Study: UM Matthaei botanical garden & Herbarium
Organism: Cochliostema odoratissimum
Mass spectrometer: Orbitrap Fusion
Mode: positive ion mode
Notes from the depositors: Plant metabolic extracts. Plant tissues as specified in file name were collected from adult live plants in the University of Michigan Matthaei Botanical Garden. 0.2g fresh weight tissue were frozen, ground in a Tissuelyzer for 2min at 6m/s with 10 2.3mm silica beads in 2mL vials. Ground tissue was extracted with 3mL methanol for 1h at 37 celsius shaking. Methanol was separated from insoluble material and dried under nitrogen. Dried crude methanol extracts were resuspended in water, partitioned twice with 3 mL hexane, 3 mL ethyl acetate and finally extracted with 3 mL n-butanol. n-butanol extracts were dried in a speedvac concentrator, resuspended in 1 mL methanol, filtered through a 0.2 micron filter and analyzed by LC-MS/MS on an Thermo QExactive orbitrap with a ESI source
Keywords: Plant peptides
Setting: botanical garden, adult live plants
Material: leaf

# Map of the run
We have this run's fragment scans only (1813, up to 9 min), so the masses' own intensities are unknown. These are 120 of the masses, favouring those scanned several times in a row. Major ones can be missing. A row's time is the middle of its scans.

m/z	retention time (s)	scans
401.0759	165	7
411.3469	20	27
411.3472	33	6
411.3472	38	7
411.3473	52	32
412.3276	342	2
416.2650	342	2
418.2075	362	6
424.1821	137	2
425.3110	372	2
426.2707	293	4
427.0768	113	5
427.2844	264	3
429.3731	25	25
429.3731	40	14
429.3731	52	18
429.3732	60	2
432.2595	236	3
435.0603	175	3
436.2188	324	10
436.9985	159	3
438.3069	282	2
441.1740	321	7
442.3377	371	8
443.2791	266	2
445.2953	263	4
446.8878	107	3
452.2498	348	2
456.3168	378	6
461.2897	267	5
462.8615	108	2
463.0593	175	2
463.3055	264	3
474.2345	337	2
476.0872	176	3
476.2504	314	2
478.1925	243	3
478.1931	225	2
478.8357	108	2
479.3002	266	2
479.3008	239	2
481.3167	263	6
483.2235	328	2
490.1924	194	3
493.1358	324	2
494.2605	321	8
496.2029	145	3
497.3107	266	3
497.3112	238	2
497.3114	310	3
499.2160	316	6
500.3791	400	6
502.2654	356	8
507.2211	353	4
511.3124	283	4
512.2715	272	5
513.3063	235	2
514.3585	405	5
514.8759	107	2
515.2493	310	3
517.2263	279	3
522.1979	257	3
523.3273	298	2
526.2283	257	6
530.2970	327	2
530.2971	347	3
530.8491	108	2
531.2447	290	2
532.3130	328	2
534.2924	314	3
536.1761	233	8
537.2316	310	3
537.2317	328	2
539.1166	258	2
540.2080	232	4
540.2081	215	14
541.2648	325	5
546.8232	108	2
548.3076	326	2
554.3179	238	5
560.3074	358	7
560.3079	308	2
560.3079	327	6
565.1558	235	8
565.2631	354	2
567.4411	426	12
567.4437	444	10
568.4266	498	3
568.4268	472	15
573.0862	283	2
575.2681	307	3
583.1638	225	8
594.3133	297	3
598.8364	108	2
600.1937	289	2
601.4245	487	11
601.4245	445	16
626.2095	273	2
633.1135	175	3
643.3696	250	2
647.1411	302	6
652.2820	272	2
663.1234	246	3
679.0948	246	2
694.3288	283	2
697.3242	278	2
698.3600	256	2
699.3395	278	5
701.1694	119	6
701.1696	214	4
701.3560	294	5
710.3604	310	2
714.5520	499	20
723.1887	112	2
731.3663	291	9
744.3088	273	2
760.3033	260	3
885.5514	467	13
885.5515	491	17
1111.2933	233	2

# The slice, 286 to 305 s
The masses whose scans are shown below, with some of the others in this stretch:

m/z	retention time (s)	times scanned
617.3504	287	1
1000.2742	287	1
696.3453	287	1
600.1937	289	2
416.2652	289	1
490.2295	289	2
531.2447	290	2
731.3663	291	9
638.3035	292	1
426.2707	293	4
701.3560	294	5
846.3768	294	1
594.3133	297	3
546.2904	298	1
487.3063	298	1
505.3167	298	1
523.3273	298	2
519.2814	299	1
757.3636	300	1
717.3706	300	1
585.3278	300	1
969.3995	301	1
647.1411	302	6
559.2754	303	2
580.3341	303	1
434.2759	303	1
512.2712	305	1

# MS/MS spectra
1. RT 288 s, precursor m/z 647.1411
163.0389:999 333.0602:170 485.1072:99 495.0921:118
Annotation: Likely formula C33H26O14 ([M+H]+, ion C33H27O14+).
Peak formulas, by exact mass:
- 495.0921: C25H19O11+
- 485.1072: C24H21O11+
- 333.0602: C16H13O8+
- 163.0389: C9H7O3+

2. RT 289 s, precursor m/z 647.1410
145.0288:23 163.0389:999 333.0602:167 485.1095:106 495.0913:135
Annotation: Likely formula C33H26O14 ([M+H]+, ion C33H27O14+).
Peak formulas, by exact mass:
- 495.0913: C25H19O11+
- 485.1095: C24H21O11+
- 333.0602: C16H13O8+
- 163.0389: C9H7O3+

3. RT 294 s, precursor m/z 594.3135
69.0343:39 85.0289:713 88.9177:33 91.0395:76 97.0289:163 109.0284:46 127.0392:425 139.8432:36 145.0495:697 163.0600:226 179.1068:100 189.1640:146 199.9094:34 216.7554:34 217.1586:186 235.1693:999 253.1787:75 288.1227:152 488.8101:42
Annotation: Likely formula C27H44O13 ([M+NH4]+, ion C27H48NO13+). Likely class: Prenol lipids.
Peak formulas, by exact mass:
- 288.1227: C16H18NO4+
- 253.1787: C15H25O3+
- 235.1693: C15H23O2+
- 217.1586: C15H21O+
- 189.1640: C14H21+
- 179.1068: C11H15O2+
- 163.0600: C6H11O5+
- 145.0495: C6H9O4+
- 127.0392: C6H7O3+
- 109.0284: C6H5O2+
- 97.0289: C5H5O2+
- 91.0395: C3H7O3+
- 85.0289: C4H5O2+

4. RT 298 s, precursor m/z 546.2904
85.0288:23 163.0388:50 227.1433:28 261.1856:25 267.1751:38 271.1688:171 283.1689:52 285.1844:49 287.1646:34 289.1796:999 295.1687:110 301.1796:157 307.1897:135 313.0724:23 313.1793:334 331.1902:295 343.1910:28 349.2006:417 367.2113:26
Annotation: Likely formula C26H40O11 ([M+NH4]+, ion C26H44NO11+).
Peak formulas, by exact mass:
- 349.2006: C20H29O5+
- 307.1897: C18H27O4+
- 295.1687: C20H23O2+
- 289.1796: C18H25O3+
- 285.1844: C19H25O2+
- 283.1689: C19H23O2+
- 271.1688: C18H23O2+
- 163.0388: C9H7O3+
Possible structures for C26H40O11 [M+NH4]+ (probability):
- C=C1C2CC(O)C3C45COC(O)(C(O)C4C(C)(C)CCC5OC4OC(CO)C(O)C(O)C4O)C3(C2)C1O: 7%
- C=C1C2CC(OC3OC(CO)C(O)C(O)C3O)C3C45COC(O)(C(O)C4C(C)(C)CCC5O)C3(C2)C1O: 6%
- C=C1C2CCC3C45COC(O)(C(O)C4C(C)(C)CCC5OC4OC(CO)C(O)C(O)C4O)C3(C1O)C2O: 4%
- something else: 83%

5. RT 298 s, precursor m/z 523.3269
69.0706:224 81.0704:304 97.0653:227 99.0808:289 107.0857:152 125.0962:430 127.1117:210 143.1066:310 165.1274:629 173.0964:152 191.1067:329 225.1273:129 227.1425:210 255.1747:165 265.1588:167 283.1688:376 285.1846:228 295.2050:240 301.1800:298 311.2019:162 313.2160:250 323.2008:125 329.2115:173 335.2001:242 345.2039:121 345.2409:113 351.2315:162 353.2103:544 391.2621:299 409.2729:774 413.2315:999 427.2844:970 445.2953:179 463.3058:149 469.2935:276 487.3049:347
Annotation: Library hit: 3-O-Acetyl-20-hydroxyecdysone; C29H46O8; [M+H]+; CC(=O)OC1CC2C(=O)C=C3C(CCC4(C)C(C(C)(O)C(O)CCC(C)(C)O)CCC34O)C2(C)CC1O.
Peak formulas, by exact mass:
- 487.3049: C29H43O6+
- 469.2935: C29H41O5+
- 463.3058: C27H43O6+
- 445.2953: C27H41O5+
- 427.2844: C27H39O4+
- 409.2729: C27H37O3+
- 391.2621: C27H35O2+
- 329.2115: C21H29O3+
- 313.2160: C21H29O2+
- 301.1800: C19H25O3+
- 285.1846: C19H25O2+
- 283.1688: C19H23O2+
- 265.1588: C19H21O+
- 255.1747: C18H23O+
- 227.1425: C16H19O+
- 191.1067: C12H15O2+
- 165.1274: C11H17O+
- 143.1066: C8H15O2+
- 127.1117: C8H15O+
- 125.0962: C8H13O+
- 107.0857: C8H11+
- 99.0808: C6H11O+
- 97.0653: C6H9O+
- 81.0704: C6H9+
- 69.0706: C5H9+

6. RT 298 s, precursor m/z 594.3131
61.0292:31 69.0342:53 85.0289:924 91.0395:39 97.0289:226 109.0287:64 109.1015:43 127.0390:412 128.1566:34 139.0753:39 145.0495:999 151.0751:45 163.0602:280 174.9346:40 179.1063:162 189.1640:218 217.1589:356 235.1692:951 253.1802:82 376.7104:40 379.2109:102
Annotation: Likely formula C27H44O13 ([M+NH4]+, ion C27H48NO13+). Likely class: Prenol lipids.
Peak formulas, by exact mass:
- 253.1802: C15H25O3+
- 235.1692: C15H23O2+
- 217.1589: C15H21O+
- 189.1640: C14H21+
- 179.1063: C11H15O2+
- 163.0602: C6H11O5+
- 151.0751: C9H11O2+
- 145.0495: C6H9O4+
- 127.0390: C6H7O3+
- 109.1015: C8H13+
- 109.0287: C6H5O2+
- 97.0289: C5H5O2+
- 85.0289: C4H5O2+
- 69.0342: C4H5O+

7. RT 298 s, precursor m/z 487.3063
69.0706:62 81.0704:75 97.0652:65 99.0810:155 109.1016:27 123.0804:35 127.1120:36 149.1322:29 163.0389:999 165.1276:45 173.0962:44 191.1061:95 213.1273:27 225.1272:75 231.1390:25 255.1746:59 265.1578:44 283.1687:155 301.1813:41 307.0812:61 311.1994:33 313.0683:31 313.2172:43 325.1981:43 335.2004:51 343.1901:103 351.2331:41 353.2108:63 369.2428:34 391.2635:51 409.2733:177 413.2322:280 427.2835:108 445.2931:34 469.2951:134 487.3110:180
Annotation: Appears at about the same time as scan 5, and together they fit one molecule, C29H46O8, as [M+H]+ there and [M+H-2H2O]+ here. The ion is then C29H43O6+.
Peak formulas, by exact mass:
- 487.3110: C29H43O6+ (precursor)
- 469.2951: C29H41O5+
- 427.2835: C27H39O4+
- 413.2322: C25H33O5+
- 409.2733: C27H37O3+
- 391.2635: C27H35O2+
- 353.2108: C23H29O3+
- 351.2331: C24H31O2+
- 343.1901: C21H27O4+
- 313.2172: C21H29O2+
- 301.1813: C19H25O3+
- 283.1687: C19H23O2+
- 265.1578: C19H21O+
- 255.1746: C18H23O+
- 225.1272: C16H17O+
- 191.1061: C12H15O2+
- 173.0962: C12H13O+
- 165.1276: C11H17O+
- 163.0389: C9H7O3+
- 99.0810: C6H11O+
- 97.0652: C6H9O+
- 81.0704: C6H9+
- 69.0706: C5H9+

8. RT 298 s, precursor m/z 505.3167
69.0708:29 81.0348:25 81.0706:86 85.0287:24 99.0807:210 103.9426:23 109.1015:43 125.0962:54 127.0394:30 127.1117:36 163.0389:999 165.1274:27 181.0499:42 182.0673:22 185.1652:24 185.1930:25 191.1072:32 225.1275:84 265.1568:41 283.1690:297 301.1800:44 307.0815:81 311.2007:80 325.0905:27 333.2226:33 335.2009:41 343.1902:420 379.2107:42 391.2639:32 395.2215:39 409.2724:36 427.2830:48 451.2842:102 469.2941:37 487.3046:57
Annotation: The ion is C29H45O7+. Likely class: Steroids and steroid derivatives.
Peak formulas, by exact mass:
- 487.3046: C29H43O6+
- 451.2842: C29H39O4+
- 427.2830: C27H39O4+
- 379.2107: C21H31O6+
- 343.1902: C21H27O4+
- 311.2007: C21H27O2+
- 307.0815: C15H15O7+
- 301.1800: C19H25O3+
- 283.1690: C19H23O2+
- 225.1275: C16H17O+
- 181.0499: C9H9O4+
- 163.0389: C9H7O3+
- 125.0962: C8H13O+
- 109.1015: C8H13+
- 99.0807: C6H11O+
- 81.0706: C6H9+

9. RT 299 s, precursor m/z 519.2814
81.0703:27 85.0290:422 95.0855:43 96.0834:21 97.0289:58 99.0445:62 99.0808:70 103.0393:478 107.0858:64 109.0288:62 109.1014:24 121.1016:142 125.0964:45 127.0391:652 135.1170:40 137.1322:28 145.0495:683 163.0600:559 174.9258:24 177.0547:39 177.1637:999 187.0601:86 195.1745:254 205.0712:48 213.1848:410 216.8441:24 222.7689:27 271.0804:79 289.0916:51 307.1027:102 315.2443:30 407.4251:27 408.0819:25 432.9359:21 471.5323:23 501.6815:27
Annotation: Likely formula C25H42O11 ([M+H]+, ion C25H43O11+).
Peak formulas, by exact mass:
- 307.1027: C12H19O9+
- 289.0916: C12H17O8+
- 271.0804: C12H15O7+
- 213.1848: C13H25O2+
- 205.0712: C8H13O6+
- 195.1745: C13H23O+
- 187.0601: C8H11O5+
- 177.1637: C13H21+
- 163.0600: C6H11O5+
- 145.0495: C6H9O4+
- 127.0391: C6H7O3+
- 125.0964: C8H13O+
- 121.1016: C9H13+
- 109.0288: C6H5O2+
- 107.0858: C8H11+
- 103.0393: C4H7O3+
- 99.0808: C6H11O+
- 99.0445: C5H7O2+
- 97.0289: C5H5O2+
- 95.0855: C7H11+
- 85.0290: C4H5O2+

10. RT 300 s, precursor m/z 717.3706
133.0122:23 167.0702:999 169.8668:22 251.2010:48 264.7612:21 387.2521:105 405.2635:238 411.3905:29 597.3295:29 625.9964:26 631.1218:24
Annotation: Tentative formulas, best first: C35H57O15+ 0.74. If right, neutral C35H56O15, [M+H]+. Under C35H57O15+: fragment formulas: 405.2635 C24H37O5+, 387.2521 C24H35O4+, 251.2010 C16H27O2+, 167.0702 C9H11O3+. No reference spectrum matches.

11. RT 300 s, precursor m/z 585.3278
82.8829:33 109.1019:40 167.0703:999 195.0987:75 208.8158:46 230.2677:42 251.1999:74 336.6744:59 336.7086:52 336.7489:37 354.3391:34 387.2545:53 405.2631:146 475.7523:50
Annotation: Tentative composition C31H45N4O7+. Another ion of the same compound would help confirm this.
Peak formulas, by exact mass:
- 251.1999: C16H27O2+
- 195.0987: C6H15N2O5+
- 167.0703: C9H11O3+

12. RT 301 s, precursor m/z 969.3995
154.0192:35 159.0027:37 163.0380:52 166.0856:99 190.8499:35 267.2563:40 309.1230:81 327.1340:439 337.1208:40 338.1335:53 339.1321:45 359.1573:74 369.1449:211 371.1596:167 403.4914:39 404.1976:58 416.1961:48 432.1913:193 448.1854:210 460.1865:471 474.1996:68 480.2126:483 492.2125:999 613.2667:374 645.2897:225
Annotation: Likely formula C47H60N4O18 ([M+H]+, ion C47H61N4O18+).
Peak formulas, by exact mass:
- 492.2125: C27H30N3O6+
- 480.2126: C26H30N3O6+
- 460.1865: C26H26N3O5+
- 448.1854: C25H26N3O5+
- 432.1913: C25H26N3O4+
- 416.1961: C25H26N3O3+
- 404.1976: C24H26N3O3+
- 371.1596: C20H23N2O5+
- 369.1449: C20H21N2O5+
- 359.1573: C14H23N4O7+
- 338.1335: C15H20N3O6+
- 327.1340: C18H19N2O4+
- 309.1230: C18H17N2O3+
- 166.0856: C9H12NO2+
Possible structures for C47H60N4O18 [M+H]+ (probability):
- C=CC1=C(C)C(Cc2[nH]c(C3c4[nH]c(Cc5[nH]c(C=O)c(C)c5CCOC5OC(COC6OC(CO)C(O)C(O)C6O)C(O)C(O)C5O)c(C)c4C(=O)C3C(=O)OC)c(CCC(=O)O)c2C)NC1=O (in silico): 4%
- C=CC1=C(C)C(Cc2[nH]c(C3c4[nH]c(Cc5[nH]c(C=O)c(C)c5CCOC5OC(CO)C(O)C(O)C5OC5OC(CO)C(O)C(O)C5O)c(C)c4C(=O)C3C(=O)OC)c(CCC(=O)O)c2C)NC1=O (in silico): 3%
- C=CC1=C(C)C(Cc2[nH]c(C3c4[nH]c(Cc5[nH]c(C=O)c(C)c5CCOC5OC(CO)C(O)C(O)C5O)c(C)c4C(=O)C3C(=O)OC)c(CCC(=O)OC3OC(CO)C(O)C(O)C3O)c2C)NC1=O (in silico): 3%
- something else: 90%

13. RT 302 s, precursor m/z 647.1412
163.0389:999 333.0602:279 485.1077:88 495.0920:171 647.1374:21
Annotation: Likely formula C33H26O14 ([M+H]+, ion C33H27O14+).
Peak formulas, by exact mass:
- 647.1374: C33H27O14+ (precursor)
- 495.0920: C25H19O11+
- 485.1077: C24H21O11+
- 333.0602: C16H13O8+
- 163.0389: C9H7O3+

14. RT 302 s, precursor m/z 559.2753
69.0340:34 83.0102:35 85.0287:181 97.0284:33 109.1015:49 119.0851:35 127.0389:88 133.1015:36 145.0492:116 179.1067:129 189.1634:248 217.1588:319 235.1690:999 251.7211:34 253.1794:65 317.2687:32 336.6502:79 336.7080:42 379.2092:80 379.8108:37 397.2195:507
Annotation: The ion is C27H43O12+. Likely class: Prenol lipids.
Peak formulas, by exact mass:
- 253.1794: C15H25O3+
- 235.1690: C15H23O2+
- 217.1588: C15H21O+
- 189.1634: C14H21+
- 179.1067: C11H15O2+
- 145.0492: C6H9O4+
- 127.0389: C6H7O3+
- 109.1015: C8H13+
- 85.0287: C4H5O2+

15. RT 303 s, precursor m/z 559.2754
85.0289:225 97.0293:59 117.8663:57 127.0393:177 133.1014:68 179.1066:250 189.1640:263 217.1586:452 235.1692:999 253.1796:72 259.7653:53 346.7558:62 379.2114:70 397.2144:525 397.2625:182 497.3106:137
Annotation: The ion is C27H43O12+. Likely class: Prenol lipids.
Peak formulas, by exact mass:
- 379.2114: C21H31O6+
- 253.1796: C15H25O3+
- 235.1692: C15H23O2+
- 217.1586: C15H21O+
- 189.1640: C14H21+
- 179.1066: C11H15O2+
- 133.1014: C10H13+
- 127.0393: C6H7O3+
- 97.0293: C5H5O2+
- 85.0289: C4H5O2+

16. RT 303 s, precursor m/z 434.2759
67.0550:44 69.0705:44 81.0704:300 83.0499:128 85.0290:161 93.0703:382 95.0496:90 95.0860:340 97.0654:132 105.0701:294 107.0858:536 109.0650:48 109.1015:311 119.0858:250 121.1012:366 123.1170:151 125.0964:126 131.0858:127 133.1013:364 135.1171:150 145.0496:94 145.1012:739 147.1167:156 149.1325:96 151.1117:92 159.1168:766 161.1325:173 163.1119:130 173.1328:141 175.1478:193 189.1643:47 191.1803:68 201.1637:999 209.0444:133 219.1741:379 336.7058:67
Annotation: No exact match. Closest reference: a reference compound, C=C1C(OC2OC(CO)C(O)C(O)C2O)CC2C(C)(C)C(O)CCC2(C)C1CCC(C)=CCO ([M+NH4]+ 502.3374), shifted by -68.0626 (-C5H8). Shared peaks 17, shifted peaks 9. That gives C21H36O8 ([M+NH4]+). The scaffold is a hypothesis.
Peak formulas, by exact mass:
- 219.1741: C15H23O+
- 201.1637: C15H21+
- 189.1643: C14H21+
- 175.1478: C13H19+
- 173.1328: C13H17+
- 161.1325: C12H17+
- 159.1168: C12H15+
- 151.1117: C10H15O+
- 149.1325: C11H17+
- 147.1167: C11H15+
- 145.1012: C11H13+
- 135.1171: C10H15+
- 133.1013: C10H13+
- 131.0858: C10H11+
- 123.1170: C9H15+
- 121.1012: C9H13+
- 119.0858: C9H11+
- 109.1015: C8H13+
- 107.0858: C8H11+
- 105.0701: C8H9+
- 95.0860: C7H11+
- 93.0703: C7H9+
- 85.0290: C4H5O2+
- 83.0499: C5H7O+
- 81.0704: C6H9+
- 69.0705: C5H9+
- 67.0550: C5H7+

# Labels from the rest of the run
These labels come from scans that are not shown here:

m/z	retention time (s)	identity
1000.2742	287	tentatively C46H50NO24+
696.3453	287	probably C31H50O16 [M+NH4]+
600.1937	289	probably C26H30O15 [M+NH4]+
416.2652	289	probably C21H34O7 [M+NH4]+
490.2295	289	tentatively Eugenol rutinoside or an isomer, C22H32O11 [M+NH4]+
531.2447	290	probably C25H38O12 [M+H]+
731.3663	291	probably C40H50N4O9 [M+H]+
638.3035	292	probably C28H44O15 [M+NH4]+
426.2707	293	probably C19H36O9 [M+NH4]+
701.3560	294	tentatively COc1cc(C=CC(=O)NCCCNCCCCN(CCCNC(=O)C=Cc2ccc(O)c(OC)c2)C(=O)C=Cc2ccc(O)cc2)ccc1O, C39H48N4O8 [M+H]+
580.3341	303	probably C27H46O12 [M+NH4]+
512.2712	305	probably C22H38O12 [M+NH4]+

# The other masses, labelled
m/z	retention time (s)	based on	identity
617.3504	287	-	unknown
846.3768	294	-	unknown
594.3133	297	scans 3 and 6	probably C27H44O13 [M+NH4]+
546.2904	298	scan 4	probably C26H40O11 [M+NH4]+
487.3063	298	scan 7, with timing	probably [M+H-2H2O]+ of the molecule that gives 523.3273 (putatively 3-O-Acetyl-20-hydroxyecdysone)
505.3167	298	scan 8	C29H45O7+
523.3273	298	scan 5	putatively 3-O-Acetyl-20-hydroxyecdysone, C29H46O8 [M+H]+
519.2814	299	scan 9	probably C25H42O11 [M+H]+
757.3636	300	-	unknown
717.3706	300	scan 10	unknown
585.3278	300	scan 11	tentatively C31H45N4O7+
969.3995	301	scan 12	probably C47H60N4O18 [M+H]+
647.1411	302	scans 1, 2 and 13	probably C33H26O14 [M+H]+
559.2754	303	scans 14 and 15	C27H43O12+
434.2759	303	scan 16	probably C21H36O8 [M+NH4]+

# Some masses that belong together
- At 298 s, 2 masses probably come from one molecule, putatively 3-O-Acetyl-20-hydroxyecdysone (C29H46O8): 523.3273 [M+H]+ and 487.3063 [M+H-2H2O]+.